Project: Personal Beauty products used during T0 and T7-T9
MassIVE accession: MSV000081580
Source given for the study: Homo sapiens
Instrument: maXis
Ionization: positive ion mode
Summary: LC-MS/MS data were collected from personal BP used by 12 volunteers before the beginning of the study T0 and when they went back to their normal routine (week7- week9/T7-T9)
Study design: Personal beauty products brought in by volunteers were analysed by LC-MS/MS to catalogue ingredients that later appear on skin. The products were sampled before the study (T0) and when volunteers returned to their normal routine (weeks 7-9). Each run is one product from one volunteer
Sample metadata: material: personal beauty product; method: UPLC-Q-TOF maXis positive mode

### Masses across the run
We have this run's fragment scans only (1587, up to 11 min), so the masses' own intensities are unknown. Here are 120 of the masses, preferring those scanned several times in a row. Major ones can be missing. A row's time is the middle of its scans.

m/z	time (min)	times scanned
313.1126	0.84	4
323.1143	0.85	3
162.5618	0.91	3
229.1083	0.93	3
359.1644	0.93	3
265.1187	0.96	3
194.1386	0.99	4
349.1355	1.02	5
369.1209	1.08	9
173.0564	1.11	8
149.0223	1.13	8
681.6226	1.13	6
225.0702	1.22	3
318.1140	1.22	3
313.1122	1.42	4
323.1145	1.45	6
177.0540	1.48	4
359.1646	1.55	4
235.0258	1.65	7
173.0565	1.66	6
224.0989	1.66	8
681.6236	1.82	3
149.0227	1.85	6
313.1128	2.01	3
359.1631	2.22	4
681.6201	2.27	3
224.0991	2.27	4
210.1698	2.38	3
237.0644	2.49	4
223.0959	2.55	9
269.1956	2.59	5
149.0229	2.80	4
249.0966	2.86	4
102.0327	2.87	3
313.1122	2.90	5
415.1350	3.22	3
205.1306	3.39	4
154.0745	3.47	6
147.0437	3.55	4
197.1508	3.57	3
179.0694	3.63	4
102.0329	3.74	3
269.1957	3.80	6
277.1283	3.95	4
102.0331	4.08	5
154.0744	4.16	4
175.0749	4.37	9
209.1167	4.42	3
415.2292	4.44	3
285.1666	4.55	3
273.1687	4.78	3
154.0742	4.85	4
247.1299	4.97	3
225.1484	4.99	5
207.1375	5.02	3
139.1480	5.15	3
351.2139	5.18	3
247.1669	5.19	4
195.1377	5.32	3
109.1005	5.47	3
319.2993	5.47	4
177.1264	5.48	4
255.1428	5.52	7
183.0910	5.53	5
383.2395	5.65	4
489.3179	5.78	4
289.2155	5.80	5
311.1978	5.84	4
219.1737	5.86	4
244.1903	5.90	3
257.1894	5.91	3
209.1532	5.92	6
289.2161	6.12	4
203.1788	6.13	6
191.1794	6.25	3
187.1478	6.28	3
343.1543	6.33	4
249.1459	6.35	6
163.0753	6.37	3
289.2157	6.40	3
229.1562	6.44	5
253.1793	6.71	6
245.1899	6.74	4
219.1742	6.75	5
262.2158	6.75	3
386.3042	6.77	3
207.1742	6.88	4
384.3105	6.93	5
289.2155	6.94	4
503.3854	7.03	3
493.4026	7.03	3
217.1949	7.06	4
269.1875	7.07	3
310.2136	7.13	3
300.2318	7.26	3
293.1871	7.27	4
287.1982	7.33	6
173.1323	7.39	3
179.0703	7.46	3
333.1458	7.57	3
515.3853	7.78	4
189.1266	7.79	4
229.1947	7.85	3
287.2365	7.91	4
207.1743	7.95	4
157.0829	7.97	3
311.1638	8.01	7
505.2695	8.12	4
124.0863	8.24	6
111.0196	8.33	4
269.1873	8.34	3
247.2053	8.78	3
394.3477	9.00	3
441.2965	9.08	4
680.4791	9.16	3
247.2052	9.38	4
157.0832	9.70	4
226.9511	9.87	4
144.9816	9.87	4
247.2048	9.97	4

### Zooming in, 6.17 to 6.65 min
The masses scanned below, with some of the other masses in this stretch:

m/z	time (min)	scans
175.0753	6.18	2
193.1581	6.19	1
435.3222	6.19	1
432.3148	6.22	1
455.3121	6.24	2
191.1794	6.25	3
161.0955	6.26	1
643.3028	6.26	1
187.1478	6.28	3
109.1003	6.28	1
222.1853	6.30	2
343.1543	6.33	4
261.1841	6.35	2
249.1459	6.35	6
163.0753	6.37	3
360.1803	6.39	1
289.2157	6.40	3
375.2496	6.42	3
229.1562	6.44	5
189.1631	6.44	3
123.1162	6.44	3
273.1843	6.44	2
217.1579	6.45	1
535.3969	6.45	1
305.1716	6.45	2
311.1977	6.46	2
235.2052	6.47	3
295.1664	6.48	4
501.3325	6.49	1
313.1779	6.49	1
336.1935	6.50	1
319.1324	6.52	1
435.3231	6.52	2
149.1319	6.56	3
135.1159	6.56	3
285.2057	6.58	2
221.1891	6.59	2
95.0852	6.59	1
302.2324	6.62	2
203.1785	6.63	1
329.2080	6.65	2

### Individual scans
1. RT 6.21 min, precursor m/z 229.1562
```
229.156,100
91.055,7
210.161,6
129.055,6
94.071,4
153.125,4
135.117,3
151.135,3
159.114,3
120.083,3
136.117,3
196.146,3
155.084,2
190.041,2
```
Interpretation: Ion formula C14H22NaO+; adduct and structure open. This ion alone may not settle the call.

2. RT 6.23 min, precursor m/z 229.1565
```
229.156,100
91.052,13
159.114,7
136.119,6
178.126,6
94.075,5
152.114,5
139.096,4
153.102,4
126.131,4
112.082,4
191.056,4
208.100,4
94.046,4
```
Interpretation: Ion formula C14H22NaO+; adduct and structure open. This ion alone may not settle the call.

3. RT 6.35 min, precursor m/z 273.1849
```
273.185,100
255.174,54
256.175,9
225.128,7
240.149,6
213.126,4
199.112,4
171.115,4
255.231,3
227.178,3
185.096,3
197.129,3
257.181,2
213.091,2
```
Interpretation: Likely formula C18H24O2 ([M+H]+, ion C18H25O2+). Confidence 0.80.
Peak assignments:
- m/z 185.096 C13H13O+ (C5H12O lost)
- m/z 199.112 C14H15O+ (C4H10O lost)
- m/z 213.126 C15H17O+ (C3H8O lost)
- m/z 225.128 C16H17O+
- m/z 227.178 C17H23+ (CH2O2 lost)
- m/z 255.174 C18H23O+ (H2O lost)
- m/z 273.185 precursor
Possible structures for C18H24O2 [M+H]+ (probability):
- Galaxolidone, CC1COC(=O)c2cc3c(cc21)C(C)(C)C(C)C3(C)C (15%)
- not listed (85%)

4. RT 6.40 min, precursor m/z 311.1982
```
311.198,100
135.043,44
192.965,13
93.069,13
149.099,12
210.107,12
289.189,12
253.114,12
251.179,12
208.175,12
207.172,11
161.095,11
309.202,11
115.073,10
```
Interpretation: Best ion formula, uncertain: C19H28NaO2+. This ion alone may not settle the call.

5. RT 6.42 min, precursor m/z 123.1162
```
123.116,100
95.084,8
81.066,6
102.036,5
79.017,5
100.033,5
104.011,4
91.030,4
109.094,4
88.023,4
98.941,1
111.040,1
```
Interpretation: Best ion formula, uncertain: C9H15+. A better scan would help confirm this.

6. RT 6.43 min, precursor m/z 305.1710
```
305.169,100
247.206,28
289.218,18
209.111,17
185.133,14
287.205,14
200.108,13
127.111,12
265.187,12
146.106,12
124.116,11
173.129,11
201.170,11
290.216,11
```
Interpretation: Losses from the precursor: C5H8O4 to 173.129.

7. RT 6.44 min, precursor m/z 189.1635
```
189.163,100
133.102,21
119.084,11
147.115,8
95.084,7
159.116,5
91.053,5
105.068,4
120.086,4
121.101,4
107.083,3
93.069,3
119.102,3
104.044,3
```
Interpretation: Ion formula C14H21+; adduct and structure open. This ion alone may not settle the call. Confidence 0.91.
Peak assignments:
- m/z 93.069 C7H9+ (C7H12 lost)
- m/z 95.084 C7H11+ (C7H10 lost)
- m/z 119.084 C9H11+ (C5H10 lost)
- m/z 121.101 C9H13+ (C5H8 lost)
- m/z 133.102 C10H13+ (C4H8 lost)
- m/z 159.116 C12H15+ (C2H6 lost)
- m/z 189.163 precursor

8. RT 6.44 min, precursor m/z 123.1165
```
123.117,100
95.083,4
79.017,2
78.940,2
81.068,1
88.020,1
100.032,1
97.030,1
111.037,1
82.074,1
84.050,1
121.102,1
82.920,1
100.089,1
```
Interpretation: Best ion formula, uncertain: C9H15+. A better scan would help confirm this.

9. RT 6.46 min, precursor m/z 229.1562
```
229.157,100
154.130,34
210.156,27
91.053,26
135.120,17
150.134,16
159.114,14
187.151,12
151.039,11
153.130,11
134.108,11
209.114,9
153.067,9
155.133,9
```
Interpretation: Ion formula C14H22NaO+; adduct and structure open. This ion alone may not settle the call.

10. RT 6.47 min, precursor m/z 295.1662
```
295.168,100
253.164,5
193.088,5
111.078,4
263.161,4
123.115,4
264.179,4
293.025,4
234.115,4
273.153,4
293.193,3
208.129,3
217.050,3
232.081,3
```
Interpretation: Appears at about the same time as scan 3, and the two masses fit one molecule, C18H24O2, as [M+H]+ there and [M+Na]+ here. The ion is then C18H24NaO2+.

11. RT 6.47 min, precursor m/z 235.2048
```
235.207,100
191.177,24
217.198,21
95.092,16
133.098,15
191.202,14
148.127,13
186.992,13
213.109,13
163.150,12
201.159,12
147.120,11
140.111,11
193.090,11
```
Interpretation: Not annotated.

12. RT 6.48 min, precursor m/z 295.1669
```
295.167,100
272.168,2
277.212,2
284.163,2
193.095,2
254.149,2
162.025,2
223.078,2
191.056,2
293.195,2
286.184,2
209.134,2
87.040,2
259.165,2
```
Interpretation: Comes out with scan 3, and together they fit one molecule, C18H24O2, as [M+H]+ there and [M+Na]+ here. So this ion is probably C18H24NaO2+.

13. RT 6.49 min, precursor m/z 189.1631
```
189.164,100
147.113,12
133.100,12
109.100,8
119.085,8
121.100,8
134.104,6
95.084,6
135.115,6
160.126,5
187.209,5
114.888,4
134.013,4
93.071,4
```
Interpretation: Best ion formula, uncertain: C14H21+.

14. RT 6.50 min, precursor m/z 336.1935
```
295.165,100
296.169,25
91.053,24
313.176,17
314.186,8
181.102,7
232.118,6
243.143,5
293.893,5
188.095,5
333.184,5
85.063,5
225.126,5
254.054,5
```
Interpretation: Best ion formula, uncertain: C18H22N7+. Confidence 0.56.
Peak assignments:
- m/z 91.053 C7H7+
- m/z 188.095 C9H10N5+ (C9H12N2 lost)
- m/z 295.165 C16H19N6+ (C2H3N lost)

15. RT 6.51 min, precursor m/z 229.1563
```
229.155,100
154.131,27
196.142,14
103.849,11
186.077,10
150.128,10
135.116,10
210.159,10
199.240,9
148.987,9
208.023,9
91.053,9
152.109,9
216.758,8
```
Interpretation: Ion formula C14H22NaO+; adduct and structure open. This ion alone may not settle the call.

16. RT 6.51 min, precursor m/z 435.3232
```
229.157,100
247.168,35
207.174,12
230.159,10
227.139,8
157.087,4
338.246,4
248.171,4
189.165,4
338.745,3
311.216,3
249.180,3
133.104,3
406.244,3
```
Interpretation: Formula candidates: C25H43N2O4+ 0.38.

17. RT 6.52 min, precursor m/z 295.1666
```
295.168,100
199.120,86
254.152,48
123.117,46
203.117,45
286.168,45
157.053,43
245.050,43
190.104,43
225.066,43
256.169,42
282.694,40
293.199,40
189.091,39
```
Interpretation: Elutes with scan 3, and the two masses fit one molecule, C18H24O2, as [M+H]+ there and [M+Na]+ here. The ion is then C18H24NaO2+.

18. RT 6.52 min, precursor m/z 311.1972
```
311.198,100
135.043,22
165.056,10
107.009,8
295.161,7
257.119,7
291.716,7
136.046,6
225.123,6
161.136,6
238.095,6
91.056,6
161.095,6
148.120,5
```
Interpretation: Best ion formula, uncertain: C19H28NaO2+. This ion alone may not settle the call.

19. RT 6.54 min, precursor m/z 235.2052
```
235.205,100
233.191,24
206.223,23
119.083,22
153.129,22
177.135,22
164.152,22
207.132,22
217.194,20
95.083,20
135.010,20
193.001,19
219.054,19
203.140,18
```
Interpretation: Best ion formula, uncertain: C16H27O+. Much of the strong signal is not assigned to this ion.

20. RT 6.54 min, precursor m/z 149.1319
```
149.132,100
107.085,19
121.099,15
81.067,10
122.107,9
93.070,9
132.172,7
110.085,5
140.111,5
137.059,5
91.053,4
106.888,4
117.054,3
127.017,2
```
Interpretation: Best ion formula, uncertain: C11H17+. A better scan would help confirm this.

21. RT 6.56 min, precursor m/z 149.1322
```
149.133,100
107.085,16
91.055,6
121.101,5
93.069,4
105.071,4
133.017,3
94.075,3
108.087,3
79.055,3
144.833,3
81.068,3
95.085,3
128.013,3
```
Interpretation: Ion formula C11H17+; adduct and structure open. A better scan would help confirm this. Confidence 0.95.
Peak assignments:
- m/z 79.055 C6H7+ (C5H10 lost)
- m/z 91.055 C7H7+ (C4H10 lost)
- m/z 93.069 C7H9+ (C4H8 lost)
- m/z 95.085 C7H11+ (C4H6 lost)
- m/z 105.071 C8H9+ (C3H8 lost)
- m/z 107.085 C8H11+ (C3H6 lost)
- m/z 121.101 C9H13+ (C2H4 lost)
- m/z 149.133 precursor

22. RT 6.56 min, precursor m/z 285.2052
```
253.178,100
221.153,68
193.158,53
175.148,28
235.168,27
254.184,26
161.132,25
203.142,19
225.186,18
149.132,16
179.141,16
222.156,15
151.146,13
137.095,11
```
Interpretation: Likely formula C16H28O4 ([M+H]+, ion C16H29O4+). Confidence 0.95.
Peak assignments:
- m/z 137.095 C9H13O+ (C7H16O3 lost)
- m/z 149.132 C11H17+ (C5H12O4 lost)
- m/z 175.148 C13H19+
- m/z 193.158 C13H21O+ (C3H8O3 lost)
- m/z 203.142 C14H19O+
- m/z 221.153 C14H21O2+
- m/z 225.186 C14H25O2+ (C2H4O2 lost)
- m/z 235.168 C15H23O2+
- m/z 253.178 C15H25O3+ (CH4O lost)

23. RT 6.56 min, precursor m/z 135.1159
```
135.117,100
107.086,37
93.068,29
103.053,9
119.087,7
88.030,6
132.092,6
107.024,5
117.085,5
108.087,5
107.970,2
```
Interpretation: Ion formula C10H15+; adduct and structure open. A better scan would help confirm this.

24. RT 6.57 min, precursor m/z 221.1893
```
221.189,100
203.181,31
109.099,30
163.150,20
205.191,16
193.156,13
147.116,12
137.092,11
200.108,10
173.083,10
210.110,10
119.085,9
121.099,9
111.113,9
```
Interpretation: Ion formula C15H25O+; adduct and structure open.

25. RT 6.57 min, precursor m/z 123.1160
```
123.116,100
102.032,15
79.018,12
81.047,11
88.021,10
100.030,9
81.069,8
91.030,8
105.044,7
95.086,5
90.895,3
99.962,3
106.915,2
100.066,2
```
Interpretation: Best ion formula, uncertain: C9H15+. A better scan would help confirm this.

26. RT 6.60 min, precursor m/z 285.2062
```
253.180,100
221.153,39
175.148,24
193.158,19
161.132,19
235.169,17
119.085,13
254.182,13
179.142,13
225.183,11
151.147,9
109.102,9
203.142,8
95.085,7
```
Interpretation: Likely formula C16H28O4 ([M+H]+, ion C16H29O4+). Confidence 0.96.
Peak assignments:
- m/z 95.085 C7H11+ (C9H18O4 lost)
- m/z 109.102 C8H13+ (C8H16O4 lost)
- m/z 119.085 C9H11+
- m/z 151.147 C11H19+ (C5H10O4 lost)
- m/z 175.148 C13H19+
- m/z 179.142 C12H19O+ (C4H10O3 lost)
- m/z 193.158 C13H21O+ (C3H8O3 lost)
- m/z 203.142 C14H19O+
- m/z 221.153 C14H21O2+
- m/z 225.183 C14H25O2+ (C2H4O2 lost)
- m/z 235.169 C15H23O2+
- m/z 253.180 C15H25O3+ (CH4O lost)

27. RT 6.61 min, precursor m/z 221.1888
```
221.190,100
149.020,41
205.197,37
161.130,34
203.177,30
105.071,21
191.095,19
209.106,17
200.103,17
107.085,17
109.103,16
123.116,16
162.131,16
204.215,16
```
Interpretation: Ion formula C15H25O+; adduct and structure open. A better scan would help confirm this. Much of the strong signal is not assigned to this ion.

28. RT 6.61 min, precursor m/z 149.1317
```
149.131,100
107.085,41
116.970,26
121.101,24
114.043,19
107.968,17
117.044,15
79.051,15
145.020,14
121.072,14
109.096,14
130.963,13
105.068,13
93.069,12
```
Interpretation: Ion formula C11H17+; adduct and structure open. A better scan would help confirm this.

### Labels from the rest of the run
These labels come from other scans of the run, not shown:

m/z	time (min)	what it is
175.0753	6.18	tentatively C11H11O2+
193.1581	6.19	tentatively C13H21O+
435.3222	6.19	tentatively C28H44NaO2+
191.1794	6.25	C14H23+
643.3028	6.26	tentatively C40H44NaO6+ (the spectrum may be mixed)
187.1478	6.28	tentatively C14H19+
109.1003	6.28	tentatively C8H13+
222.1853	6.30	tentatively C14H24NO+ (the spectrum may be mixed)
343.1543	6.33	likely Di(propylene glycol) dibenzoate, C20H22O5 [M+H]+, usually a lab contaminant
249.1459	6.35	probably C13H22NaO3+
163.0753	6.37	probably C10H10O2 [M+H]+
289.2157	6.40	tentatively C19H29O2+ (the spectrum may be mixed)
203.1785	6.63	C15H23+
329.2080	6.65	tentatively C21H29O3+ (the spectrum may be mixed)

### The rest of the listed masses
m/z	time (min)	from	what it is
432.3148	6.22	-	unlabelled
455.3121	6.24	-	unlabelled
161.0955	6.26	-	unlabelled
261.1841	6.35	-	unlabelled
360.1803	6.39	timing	probably [M+NH4]+ of the molecule that gives 343.1543 (likely Di(propylene glycol) dibenzoate), usually a lab contaminant
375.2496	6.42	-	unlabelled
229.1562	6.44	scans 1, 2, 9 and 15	probably C14H22NaO+
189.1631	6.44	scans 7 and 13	probably C14H21+
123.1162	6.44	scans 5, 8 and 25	tentatively C9H15+
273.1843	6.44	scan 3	probably C18H24O2 [M+H]+
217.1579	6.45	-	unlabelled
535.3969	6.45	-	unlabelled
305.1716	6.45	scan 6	unlabelled
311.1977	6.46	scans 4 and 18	tentatively C19H28NaO2+
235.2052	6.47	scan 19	tentatively C16H27O+ (the spectrum may be mixed)
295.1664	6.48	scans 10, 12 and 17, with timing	probably [M+Na]+ of the molecule that gives 273.1843 (C18H24O2)
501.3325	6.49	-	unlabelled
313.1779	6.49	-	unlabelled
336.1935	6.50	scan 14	tentatively C18H22N7+
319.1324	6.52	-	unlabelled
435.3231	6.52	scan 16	unlabelled
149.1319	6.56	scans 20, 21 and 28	tentatively C11H17+
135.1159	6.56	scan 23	probably C10H15+
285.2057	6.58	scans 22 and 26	probably C16H28O4 [M+H]+
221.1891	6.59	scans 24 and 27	probably C15H25O+
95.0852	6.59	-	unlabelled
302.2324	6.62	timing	probably [M+NH4]+ of the molecule that gives 285.2057 (C16H28O4)

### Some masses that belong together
- At 6.33 min, 2 masses probably come from one molecule, likely Di(propylene glycol) dibenzoate (C20H22O5), usually a lab contaminant: 343.1543 [M+H]+ and 360.1803 [M+NH4]+.
- At 6.44 min, 2 masses probably come from one molecule, C18H24O2: 273.1843 [M+H]+ and 295.1664 [M+Na]+.
- At 6.58 min, 2 masses probably come from one molecule, C16H28O4: 285.2057 [M+H]+ and 302.2324 [M+NH4]+.